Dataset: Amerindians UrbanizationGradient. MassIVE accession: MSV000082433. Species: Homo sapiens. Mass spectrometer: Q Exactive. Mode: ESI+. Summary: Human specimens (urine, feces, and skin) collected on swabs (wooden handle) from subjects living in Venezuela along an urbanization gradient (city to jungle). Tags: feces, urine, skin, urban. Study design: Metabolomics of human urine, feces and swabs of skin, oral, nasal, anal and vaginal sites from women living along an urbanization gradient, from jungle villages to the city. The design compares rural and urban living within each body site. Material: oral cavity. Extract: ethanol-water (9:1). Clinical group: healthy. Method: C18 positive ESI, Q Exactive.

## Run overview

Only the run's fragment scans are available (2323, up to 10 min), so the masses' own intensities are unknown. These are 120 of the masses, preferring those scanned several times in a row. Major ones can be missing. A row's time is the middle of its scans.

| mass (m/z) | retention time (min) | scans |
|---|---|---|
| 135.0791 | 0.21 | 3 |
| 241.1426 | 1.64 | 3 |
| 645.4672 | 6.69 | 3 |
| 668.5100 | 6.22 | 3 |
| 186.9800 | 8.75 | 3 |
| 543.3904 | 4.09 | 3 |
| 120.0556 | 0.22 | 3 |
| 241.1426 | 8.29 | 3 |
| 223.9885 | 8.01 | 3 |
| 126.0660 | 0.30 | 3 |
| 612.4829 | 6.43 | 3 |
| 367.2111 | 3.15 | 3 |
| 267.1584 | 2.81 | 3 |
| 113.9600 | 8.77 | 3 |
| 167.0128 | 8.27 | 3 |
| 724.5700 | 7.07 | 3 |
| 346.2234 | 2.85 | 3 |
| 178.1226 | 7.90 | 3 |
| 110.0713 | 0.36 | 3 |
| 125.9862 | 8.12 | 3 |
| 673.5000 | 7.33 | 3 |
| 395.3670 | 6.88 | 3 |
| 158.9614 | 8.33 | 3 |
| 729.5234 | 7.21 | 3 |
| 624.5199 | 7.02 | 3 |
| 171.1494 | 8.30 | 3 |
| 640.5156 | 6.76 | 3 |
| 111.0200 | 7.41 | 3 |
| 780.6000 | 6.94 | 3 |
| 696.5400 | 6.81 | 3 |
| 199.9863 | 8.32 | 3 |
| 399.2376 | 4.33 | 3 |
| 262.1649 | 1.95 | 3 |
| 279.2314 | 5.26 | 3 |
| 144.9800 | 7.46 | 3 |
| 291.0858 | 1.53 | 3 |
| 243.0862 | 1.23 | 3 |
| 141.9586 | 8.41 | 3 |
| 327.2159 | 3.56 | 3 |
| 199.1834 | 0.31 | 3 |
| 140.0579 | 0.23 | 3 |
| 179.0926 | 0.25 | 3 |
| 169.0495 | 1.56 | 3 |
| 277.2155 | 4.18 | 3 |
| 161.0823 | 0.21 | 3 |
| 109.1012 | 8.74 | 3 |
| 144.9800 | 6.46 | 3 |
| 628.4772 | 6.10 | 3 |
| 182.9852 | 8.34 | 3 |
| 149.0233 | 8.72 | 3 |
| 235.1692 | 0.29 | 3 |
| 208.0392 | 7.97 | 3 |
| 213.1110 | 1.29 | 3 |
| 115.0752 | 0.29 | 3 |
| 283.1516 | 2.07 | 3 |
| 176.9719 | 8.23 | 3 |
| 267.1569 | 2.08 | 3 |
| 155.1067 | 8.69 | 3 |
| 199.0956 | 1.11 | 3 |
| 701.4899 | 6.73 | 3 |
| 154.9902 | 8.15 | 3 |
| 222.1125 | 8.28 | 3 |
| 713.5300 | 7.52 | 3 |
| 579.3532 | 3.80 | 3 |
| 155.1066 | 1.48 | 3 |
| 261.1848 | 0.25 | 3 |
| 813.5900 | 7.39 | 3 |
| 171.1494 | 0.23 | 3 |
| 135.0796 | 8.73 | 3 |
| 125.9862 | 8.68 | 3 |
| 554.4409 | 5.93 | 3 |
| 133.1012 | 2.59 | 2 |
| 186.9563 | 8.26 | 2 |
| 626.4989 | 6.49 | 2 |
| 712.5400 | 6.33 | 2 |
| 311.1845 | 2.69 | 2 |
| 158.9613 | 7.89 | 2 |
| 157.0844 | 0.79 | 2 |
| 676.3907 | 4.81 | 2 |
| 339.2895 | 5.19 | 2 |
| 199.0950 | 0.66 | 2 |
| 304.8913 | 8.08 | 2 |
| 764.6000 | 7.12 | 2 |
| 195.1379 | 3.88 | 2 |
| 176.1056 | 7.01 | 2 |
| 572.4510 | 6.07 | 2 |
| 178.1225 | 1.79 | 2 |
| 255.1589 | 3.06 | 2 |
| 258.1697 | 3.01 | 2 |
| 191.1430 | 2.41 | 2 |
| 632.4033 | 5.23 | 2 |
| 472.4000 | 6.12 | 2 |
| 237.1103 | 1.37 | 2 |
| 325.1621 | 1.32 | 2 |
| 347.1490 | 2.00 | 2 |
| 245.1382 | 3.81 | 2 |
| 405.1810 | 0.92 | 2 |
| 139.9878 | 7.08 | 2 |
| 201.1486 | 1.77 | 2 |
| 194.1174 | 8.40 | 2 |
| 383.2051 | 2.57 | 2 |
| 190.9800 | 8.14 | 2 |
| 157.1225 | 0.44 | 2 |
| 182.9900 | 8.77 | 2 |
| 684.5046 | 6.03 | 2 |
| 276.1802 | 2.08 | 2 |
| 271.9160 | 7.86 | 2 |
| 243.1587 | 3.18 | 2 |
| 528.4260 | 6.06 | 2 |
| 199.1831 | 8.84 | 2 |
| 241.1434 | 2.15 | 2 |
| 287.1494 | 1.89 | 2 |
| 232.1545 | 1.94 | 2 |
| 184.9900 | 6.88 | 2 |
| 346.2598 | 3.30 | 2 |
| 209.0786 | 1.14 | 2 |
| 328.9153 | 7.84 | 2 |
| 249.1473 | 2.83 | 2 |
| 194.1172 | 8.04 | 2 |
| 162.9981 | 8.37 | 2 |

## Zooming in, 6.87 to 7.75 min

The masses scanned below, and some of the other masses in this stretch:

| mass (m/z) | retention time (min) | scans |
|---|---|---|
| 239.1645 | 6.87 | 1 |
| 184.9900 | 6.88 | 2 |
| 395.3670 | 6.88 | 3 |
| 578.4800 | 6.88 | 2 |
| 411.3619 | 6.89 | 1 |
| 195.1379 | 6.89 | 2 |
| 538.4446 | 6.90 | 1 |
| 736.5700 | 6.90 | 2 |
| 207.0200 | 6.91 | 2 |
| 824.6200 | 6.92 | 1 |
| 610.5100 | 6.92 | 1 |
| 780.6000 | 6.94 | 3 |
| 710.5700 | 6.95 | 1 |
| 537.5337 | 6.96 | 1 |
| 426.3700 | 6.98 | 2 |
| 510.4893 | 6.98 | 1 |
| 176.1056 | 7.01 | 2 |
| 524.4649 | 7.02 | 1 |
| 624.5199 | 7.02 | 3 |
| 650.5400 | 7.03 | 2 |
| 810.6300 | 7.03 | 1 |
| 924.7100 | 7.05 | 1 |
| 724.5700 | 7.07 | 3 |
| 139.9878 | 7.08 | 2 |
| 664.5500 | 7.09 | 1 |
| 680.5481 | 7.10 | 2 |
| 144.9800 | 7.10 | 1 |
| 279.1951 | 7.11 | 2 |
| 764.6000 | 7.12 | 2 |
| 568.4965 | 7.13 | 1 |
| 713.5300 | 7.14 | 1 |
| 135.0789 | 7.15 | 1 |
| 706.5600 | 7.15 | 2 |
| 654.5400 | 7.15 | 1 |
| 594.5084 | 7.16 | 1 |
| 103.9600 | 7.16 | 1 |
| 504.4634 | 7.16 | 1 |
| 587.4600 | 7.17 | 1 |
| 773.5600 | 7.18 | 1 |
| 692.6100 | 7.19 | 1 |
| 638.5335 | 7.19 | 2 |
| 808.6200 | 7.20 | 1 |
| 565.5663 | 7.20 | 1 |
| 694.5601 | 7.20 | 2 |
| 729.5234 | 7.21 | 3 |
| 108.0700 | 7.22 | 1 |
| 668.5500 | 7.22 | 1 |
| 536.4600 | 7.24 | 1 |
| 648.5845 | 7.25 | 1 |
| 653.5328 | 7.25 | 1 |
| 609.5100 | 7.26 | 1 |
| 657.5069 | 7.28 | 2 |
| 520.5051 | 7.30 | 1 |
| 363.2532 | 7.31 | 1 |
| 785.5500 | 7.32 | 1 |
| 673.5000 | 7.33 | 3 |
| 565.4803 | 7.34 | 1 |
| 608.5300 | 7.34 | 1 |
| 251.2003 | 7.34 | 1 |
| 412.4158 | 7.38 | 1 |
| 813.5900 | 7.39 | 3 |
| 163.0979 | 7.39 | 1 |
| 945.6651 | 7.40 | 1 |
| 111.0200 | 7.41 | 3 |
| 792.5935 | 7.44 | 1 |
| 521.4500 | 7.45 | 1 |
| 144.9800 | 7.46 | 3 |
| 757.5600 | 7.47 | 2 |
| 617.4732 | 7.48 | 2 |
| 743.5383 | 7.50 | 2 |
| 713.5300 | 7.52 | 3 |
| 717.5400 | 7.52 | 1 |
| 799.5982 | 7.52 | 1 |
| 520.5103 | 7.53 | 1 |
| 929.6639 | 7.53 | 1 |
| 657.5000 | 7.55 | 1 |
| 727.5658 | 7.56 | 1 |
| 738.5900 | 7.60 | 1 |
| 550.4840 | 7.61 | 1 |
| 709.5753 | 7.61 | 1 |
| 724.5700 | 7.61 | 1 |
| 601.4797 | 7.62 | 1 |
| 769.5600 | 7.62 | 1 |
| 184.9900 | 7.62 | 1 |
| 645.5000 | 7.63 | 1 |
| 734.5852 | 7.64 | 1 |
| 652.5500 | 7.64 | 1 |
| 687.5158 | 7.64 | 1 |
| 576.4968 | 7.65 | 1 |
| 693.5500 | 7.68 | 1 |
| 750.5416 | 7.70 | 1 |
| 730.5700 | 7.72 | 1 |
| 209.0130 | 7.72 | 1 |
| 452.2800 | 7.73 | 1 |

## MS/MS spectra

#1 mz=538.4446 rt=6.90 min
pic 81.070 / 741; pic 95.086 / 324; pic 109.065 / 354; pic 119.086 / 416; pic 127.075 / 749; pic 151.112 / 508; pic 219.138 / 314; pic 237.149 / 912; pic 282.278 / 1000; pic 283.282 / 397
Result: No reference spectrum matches. Formula candidates: C32H60NO5+, score 0.24. Low-mass fragments fit 151.112 C10H15O+, 119.086 C9H11+, 95.086 C7H11+, 81.070 C6H9+.

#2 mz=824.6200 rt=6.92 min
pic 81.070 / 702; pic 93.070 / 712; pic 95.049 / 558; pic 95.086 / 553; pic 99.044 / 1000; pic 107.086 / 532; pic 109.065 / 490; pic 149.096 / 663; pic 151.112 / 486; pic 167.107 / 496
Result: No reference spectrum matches. Formula: undetermined. Low-mass fragments fit 151.112 C10H15O+, 107.086 C8H11+, 95.086 C7H11+, 93.070 C7H9+, 81.070 C6H9+.

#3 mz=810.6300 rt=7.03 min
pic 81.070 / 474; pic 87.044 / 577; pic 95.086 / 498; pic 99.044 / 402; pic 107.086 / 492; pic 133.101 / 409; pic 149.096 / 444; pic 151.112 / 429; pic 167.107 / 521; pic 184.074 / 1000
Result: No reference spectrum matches. Formula: undetermined. Low-mass fragments fit 107.086 C8H11+, 95.086 C7H11+, 87.044 C4H7O2+, 81.070 C6H9+.

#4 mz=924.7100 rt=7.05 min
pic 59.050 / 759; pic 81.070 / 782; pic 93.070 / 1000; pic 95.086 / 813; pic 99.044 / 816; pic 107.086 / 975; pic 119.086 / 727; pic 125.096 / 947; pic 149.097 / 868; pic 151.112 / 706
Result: Ion formula probably C51H99NNaO11+. This ion alone may not settle the call. (p = 0.50).
Annotated peaks:
- 151.112: C10H15O+
- 119.086: C9H11+
- 107.086: C8H11+
- 99.044: C5H7O2+
- 95.086: C7H11+
- 93.070: C7H9+
- 81.070: C6H9+
- 59.050: C3H7O+

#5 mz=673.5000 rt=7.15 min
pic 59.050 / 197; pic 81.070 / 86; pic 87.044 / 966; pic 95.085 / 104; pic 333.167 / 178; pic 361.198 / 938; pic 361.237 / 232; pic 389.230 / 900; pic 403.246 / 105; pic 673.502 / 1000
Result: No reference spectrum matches. Formula candidates: C39H70NaO7+, score 0.12. Low-mass fragments fit 95.085 C7H11+, 87.044 C4H7O2+, 81.070 C6H9+, 59.050 C3H7O+.

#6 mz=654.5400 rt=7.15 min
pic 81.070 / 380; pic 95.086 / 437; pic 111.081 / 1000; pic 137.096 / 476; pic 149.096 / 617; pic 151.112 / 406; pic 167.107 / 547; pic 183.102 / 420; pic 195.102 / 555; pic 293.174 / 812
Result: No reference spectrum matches. Formula: undetermined. Low-mass fragments fit 151.112 C10H15O+, 95.086 C7H11+, 81.070 C6H9+.

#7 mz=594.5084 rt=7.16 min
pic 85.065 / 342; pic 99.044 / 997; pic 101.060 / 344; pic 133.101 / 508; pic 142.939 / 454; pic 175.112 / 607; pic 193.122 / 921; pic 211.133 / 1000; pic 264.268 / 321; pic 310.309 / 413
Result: Ion formula probably C36H68NO5+. A better scan would help confirm this. (p = 0.56).
Annotated peaks:
- 310.309: C20H40NO+
- 264.268: C18H34N+
- 211.133: C12H19O3+
- 193.122: C12H17O2+
- 175.112: C12H15O+
- 101.060: C5H9O2+
- 99.044: C5H7O2+
- 85.065: C5H9O+

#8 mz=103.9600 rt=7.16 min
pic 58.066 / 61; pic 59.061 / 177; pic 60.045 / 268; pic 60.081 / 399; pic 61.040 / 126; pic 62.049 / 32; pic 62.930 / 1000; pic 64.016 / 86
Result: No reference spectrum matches. Formula: undetermined.

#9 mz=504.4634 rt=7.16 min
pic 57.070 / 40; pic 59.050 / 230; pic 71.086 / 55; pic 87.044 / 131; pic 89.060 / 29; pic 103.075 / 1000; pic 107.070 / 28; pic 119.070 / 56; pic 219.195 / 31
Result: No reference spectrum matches. Formula candidates: C29H62NO5+, score 0.81. Under C29H62NO5+: assigned ions: 119.070 C5H11O3+, 103.075 C5H11O2+, 87.044 C4H7O2+, 71.086 C5H11+, 59.050 C3H7O+, 57.070 C4H9+.

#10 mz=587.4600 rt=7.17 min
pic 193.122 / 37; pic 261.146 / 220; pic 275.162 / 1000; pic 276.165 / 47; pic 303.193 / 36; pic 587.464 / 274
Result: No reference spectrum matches. Formula candidates: C32H63N2O7+, score 0.08.

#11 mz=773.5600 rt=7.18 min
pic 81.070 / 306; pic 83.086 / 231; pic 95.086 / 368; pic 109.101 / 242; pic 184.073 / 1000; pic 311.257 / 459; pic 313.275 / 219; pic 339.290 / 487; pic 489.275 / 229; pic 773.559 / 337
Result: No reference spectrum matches. Formula: undetermined. Low-mass fragments fit 109.101 C8H13+, 95.086 C7H11+, 83.086 C6H11+, 81.070 C6H9+.

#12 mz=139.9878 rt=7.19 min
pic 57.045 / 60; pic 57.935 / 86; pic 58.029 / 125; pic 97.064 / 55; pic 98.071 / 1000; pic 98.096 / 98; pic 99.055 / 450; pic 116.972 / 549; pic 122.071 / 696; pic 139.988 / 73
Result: Likely inorganic or metal-containing ion. A better scan would help confirm this. (p = 0.78)

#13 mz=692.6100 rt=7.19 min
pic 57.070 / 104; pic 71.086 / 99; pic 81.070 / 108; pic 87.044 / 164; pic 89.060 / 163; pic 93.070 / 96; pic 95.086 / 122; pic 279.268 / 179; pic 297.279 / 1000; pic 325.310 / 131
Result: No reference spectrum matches. Formula candidates: C43H83NO3P+, score 0.11. Low-mass fragments fit 95.086 C7H11+, 93.070 C7H9+, 89.060 C4H9O2+, 87.044 C4H7O2+, 81.070 C6H9+, 71.086 C5H11+, 57.070 C4H9+. Possible markers: 89.060 (polyethylene glycol unit).

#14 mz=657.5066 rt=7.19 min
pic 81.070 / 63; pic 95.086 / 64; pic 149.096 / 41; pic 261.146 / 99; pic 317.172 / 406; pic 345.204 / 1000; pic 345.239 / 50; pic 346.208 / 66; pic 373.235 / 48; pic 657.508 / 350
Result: Ion formula probably C39H70NaO6+.
Annotated peaks:
- 657.508: precursor
- 373.235: C21H34NaO4+
- 345.239: C20H34NaO3+
- 345.204: C19H30NaO4+
- 317.172: C17H26NaO4+
- 261.146: C14H22NaO3+
- 95.086: C7H11+
- 81.070: C6H9+

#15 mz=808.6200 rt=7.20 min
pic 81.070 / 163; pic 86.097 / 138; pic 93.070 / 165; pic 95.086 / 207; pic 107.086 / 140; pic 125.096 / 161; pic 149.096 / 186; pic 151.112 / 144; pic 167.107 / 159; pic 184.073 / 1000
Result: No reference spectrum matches. Formula: undetermined. Low-mass fragments fit 107.086 C8H11+, 95.086 C7H11+, 93.070 C7H9+, 86.097 C5H12N+, 81.070 C6H9+.

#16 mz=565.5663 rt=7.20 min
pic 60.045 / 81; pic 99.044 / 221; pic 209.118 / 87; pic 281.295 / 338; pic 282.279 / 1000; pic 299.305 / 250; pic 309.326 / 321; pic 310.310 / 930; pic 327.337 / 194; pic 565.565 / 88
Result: [M+H]+ of C36H72N2O2; probably N-[2-(hexadecanoylamino)ethyl]octadecanamide, CCCCCCCCCCCCCCCCCC(=O)NCCNC(=O)CCCCCCCCCCCCCCC or a near isomer. (p = 0.71).
Annotated peaks:
- 565.565: precursor
- 327.337: C20H43N2O+
- 310.310: C20H40NO+
- 309.326: C20H41N2+
- 299.305: C18H39N2O+
- 282.279: C18H36NO+
- 281.295: C18H37N2+
- 99.044: C5H7O2+
- 60.045: C2H6NO+

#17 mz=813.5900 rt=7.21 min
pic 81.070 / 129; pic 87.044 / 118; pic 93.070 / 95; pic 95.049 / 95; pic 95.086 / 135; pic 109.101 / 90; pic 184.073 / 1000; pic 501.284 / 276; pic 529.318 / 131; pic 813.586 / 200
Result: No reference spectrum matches. Formula: undetermined. Low-mass fragments fit 109.101 C8H13+, 95.086 C7H11+, 93.070 C7H9+, 87.044 C4H7O2+, 81.070 C6H9+.

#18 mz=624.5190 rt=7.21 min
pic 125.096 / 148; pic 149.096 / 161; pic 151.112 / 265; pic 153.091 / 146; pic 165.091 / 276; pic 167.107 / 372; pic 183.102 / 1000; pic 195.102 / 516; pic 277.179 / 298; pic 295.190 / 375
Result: Ion formula probably C37H70NO6+. (p = 0.52).
Annotated peaks:
- 295.190: C17H27O4+
- 277.179: C17H25O3+
- 195.102: C11H15O3+
- 183.102: C10H15O3+
- 167.107: C10H15O2+
- 165.091: C10H13O2+
- 151.112: C10H15O+

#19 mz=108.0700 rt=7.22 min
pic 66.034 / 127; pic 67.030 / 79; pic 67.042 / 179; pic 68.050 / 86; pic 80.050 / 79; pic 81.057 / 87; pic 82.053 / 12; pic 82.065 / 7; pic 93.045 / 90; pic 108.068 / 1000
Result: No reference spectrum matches. Formula: undetermined. Low-mass fragments fit 93.045 C5H5N2+, 80.050 C5H6N+, 68.050 C4H6N+, 67.030 C3H3N2+, 66.034 C4H4N+.

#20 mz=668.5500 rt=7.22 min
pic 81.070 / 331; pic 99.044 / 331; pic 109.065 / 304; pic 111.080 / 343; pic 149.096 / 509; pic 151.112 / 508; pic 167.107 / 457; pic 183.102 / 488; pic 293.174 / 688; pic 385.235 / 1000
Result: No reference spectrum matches. Formula: undetermined. Low-mass fragments fit 81.070 C6H9+.

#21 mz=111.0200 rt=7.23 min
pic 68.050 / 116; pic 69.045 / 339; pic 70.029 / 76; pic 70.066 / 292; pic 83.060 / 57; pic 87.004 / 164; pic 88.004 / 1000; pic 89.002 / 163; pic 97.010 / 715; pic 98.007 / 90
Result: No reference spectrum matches. Formula: undetermined.

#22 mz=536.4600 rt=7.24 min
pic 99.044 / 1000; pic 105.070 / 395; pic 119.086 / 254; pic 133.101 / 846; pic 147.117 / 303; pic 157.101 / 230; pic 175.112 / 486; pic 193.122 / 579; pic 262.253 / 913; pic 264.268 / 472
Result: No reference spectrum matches. Formula candidates: C33H63NO2P+, score 0.13. Low-mass fragments fit 157.101 C12H13+, 147.117 C11H15+, 119.086 C9H11+, 105.070 C8H9+.

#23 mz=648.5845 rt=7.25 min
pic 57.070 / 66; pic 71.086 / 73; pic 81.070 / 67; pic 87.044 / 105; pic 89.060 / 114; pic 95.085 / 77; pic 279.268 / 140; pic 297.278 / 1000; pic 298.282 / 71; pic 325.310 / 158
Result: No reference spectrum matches. Formula: undetermined. Low-mass fragments fit 95.085 C7H11+, 89.060 C4H9O2+, 87.044 C4H7O2+, 81.070 C6H9+, 71.086 C5H11+, 57.070 C4H9+.

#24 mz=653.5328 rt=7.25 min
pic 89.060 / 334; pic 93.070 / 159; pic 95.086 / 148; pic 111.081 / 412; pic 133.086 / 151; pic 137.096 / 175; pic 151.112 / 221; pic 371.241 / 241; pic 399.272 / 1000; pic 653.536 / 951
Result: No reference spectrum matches. Formula: undetermined. Low-mass fragments fit 151.112 C10H15O+, 137.096 C9H13O+, 95.086 C7H11+, 93.070 C7H9+, 89.060 C4H9O2+. Possible markers: 89.060 (polyethylene glycol unit).

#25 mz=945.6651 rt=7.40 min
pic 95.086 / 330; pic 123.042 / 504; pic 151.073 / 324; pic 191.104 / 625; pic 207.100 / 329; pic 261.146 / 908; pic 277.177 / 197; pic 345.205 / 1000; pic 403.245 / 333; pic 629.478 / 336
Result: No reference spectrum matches. Formula: undetermined. Low-mass fragments fit 95.086 C7H11+.

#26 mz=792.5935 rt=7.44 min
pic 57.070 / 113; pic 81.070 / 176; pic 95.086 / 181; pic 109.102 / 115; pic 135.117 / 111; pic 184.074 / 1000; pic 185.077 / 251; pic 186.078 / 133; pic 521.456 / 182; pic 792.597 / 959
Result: ether phosphatidylcholine; PC O-38:6; C46H82NO7P; [M+H]+.
Annotated peaks:
- 792.597: precursor
- 521.456: C33H61O4+
- 184.074: C5H15NO4P+
- 135.117: C10H15+
- 109.102: C8H13+
- 95.086: C7H11+
- 81.070: C6H9+
- 57.070: C4H9+

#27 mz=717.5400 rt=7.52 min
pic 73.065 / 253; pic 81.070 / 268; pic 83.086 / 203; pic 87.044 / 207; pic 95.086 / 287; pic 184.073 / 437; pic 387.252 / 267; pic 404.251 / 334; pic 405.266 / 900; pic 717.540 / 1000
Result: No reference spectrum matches. Formula: undetermined. Low-mass fragments fit 95.086 C7H11+, 87.044 C4H7O2+, 83.086 C6H11+, 81.070 C6H9+, 73.065 C4H9O+.

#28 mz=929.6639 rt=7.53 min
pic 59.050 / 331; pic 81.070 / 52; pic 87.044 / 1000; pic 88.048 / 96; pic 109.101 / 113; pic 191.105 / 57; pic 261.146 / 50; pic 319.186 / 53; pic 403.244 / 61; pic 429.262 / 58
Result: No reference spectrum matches. Formula: undetermined. Low-mass fragments fit 109.101 C8H13+, 87.044 C4H7O2+, 81.070 C6H9+, 59.050 C3H7O+.

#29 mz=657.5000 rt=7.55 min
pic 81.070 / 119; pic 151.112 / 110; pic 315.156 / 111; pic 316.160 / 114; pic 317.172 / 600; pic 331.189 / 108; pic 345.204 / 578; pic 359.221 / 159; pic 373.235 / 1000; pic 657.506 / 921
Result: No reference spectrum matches. Formula: undetermined. Low-mass fragments fit 151.112 C10H15O+, 81.070 C6H9+.

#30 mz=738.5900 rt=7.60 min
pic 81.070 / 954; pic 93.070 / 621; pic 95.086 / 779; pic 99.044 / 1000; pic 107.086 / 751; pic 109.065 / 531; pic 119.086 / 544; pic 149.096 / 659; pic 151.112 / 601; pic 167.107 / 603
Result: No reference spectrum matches. Formula candidates: C43H80NO8+, score 0.41. Low-mass fragments fit 119.086 C9H11+, 107.086 C8H11+, 95.086 C7H11+, 93.070 C7H9+, 81.070 C6H9+.

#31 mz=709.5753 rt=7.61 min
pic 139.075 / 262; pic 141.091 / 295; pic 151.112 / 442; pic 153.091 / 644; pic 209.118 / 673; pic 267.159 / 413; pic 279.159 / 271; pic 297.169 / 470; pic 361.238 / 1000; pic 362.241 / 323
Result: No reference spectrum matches. Formula candidates: C46H77O5+, score 0.53. If right, neutral C46H76O5, [M+H]+. Under C46H77O5+: fragments: 361.238 C22H33O4+, 297.169 C16H25O5+, 279.159 C16H23O4+, 267.159 C15H23O4+, 209.118 C12H17O3+, 151.112 C10H15O+, 141.091 C8H13O2+, 139.075 C8H11O2+.

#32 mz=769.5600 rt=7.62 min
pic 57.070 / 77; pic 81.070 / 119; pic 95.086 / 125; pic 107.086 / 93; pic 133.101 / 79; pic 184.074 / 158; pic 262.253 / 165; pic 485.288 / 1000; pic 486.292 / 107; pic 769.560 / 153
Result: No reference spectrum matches. Formula: undetermined. Low-mass fragments fit 107.086 C8H11+, 95.086 C7H11+, 81.070 C6H9+, 57.070 C4H9+.

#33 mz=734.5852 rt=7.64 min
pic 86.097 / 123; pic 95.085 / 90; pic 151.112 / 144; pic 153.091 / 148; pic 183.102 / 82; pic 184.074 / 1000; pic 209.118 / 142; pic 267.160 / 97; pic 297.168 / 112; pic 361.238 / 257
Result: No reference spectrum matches. Formula: undetermined. Low-mass fragments fit 151.112 C10H15O+, 95.085 C7H11+, 86.097 C5H12N+.

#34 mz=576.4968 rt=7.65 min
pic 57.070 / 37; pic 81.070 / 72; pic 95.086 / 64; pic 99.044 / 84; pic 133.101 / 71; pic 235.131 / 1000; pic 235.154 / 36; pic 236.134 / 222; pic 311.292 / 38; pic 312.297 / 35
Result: Likely formula C34H67NO4 ([M+Na]+, ion C34H67NNaO4+). A better scan would help confirm this. (p = 0.79).
Annotated peaks:
- 235.131: C12H20NaO3+
- 99.044: C5H7O2+
- 95.086: C7H11+
- 81.070: C6H9+

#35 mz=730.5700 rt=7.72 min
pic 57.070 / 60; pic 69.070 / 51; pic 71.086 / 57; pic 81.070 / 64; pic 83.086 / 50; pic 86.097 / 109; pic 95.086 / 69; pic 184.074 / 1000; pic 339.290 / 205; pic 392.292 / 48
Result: Composition C41H81NO7P+; not identified further. (p = 0.99). Class: Glycerophospholipids.
Annotated peaks:
- 392.292: C20H43NO4P+
- 339.290: C21H39O3+
- 184.074: C5H15NO4P+
- 95.086: C7H11+
- 86.097: C5H12N+
- 83.086: C6H11+
- 81.070: C6H9+
- 71.086: C5H11+
- 69.070: C5H9+
- 57.070: C4H9+

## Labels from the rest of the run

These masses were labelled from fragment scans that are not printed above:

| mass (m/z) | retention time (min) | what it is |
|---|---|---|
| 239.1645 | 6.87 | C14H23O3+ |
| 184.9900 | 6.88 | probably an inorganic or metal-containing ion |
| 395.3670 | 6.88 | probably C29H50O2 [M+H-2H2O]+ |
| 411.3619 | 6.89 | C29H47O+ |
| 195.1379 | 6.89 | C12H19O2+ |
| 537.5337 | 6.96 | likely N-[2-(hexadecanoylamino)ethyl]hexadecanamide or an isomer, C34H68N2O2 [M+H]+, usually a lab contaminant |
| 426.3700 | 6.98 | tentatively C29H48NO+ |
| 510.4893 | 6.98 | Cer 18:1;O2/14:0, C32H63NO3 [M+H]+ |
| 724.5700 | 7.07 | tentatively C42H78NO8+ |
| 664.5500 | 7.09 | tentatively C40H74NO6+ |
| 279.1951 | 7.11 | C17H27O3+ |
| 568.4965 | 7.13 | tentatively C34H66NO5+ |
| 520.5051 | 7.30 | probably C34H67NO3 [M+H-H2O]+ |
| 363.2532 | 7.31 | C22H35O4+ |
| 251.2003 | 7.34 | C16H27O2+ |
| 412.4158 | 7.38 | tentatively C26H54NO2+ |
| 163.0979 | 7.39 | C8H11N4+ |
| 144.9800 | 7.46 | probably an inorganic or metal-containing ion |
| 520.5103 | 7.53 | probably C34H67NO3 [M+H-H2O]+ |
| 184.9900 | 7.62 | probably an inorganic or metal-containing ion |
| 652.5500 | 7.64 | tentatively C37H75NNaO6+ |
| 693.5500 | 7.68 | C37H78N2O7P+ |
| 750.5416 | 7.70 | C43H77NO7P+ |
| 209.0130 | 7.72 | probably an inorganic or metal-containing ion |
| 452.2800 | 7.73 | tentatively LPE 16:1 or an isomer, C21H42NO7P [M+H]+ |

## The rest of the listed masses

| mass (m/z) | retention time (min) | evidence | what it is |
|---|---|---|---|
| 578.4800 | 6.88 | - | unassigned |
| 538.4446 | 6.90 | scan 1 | unassigned |
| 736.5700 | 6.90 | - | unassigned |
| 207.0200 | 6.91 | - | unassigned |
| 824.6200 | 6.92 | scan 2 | unassigned |
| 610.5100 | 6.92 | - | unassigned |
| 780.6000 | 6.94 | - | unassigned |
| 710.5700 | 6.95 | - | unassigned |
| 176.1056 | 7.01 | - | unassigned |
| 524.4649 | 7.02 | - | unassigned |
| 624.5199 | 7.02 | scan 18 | tentatively C37H70NO6+ |
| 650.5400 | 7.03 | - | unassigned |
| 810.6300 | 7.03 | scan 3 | unassigned |
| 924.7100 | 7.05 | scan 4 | tentatively C51H99NNaO11+ |
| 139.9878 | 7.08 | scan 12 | probably an inorganic or metal-containing ion |
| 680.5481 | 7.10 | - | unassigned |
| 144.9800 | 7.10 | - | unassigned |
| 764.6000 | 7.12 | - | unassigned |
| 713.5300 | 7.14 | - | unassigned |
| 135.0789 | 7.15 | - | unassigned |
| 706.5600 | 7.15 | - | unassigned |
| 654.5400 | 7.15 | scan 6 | unassigned |
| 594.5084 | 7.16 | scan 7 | tentatively C36H68NO5+ |
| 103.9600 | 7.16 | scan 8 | unassigned |
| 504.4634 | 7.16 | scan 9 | unassigned |
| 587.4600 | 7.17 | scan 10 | unassigned |
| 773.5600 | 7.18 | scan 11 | unassigned |
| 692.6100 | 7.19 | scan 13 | unassigned |
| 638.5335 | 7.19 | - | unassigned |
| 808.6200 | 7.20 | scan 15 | unassigned |
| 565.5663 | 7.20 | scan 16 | likely N-[2-(hexadecanoylamino)ethyl]octadecanamide or an isomer, C36H72N2O2 [M+H]+, usually a lab contaminant |
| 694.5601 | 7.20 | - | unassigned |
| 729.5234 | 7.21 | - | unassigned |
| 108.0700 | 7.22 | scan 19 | unassigned |
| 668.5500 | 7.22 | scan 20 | unassigned |
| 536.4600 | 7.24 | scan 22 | unassigned |
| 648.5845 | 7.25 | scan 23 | unassigned |
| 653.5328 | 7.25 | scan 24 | unassigned |
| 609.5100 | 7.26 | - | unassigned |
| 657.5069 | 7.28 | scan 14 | tentatively C39H70NaO6+ |
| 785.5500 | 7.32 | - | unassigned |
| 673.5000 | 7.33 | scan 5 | unassigned |
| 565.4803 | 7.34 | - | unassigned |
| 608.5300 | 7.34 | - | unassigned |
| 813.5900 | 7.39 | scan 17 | unassigned |
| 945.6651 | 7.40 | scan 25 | unassigned |
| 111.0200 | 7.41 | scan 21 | unassigned |
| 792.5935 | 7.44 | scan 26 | PC O-38:6, C46H82NO7P [M+H]+ |
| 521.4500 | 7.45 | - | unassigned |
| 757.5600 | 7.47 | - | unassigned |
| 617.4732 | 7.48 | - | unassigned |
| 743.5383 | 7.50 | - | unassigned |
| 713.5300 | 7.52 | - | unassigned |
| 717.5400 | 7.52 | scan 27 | unassigned |
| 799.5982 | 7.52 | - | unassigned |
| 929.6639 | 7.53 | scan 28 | unassigned |
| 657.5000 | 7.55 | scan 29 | unassigned |
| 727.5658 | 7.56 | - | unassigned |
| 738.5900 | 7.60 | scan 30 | unassigned |
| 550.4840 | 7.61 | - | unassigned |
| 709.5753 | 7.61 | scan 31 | unassigned |
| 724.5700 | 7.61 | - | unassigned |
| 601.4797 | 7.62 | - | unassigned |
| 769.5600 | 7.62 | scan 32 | unassigned |
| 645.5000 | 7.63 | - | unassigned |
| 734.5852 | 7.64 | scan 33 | unassigned |
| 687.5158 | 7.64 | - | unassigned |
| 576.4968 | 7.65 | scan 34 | probably C34H67NO4 [M+Na]+ |
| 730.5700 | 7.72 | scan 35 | C41H81NO7P+ |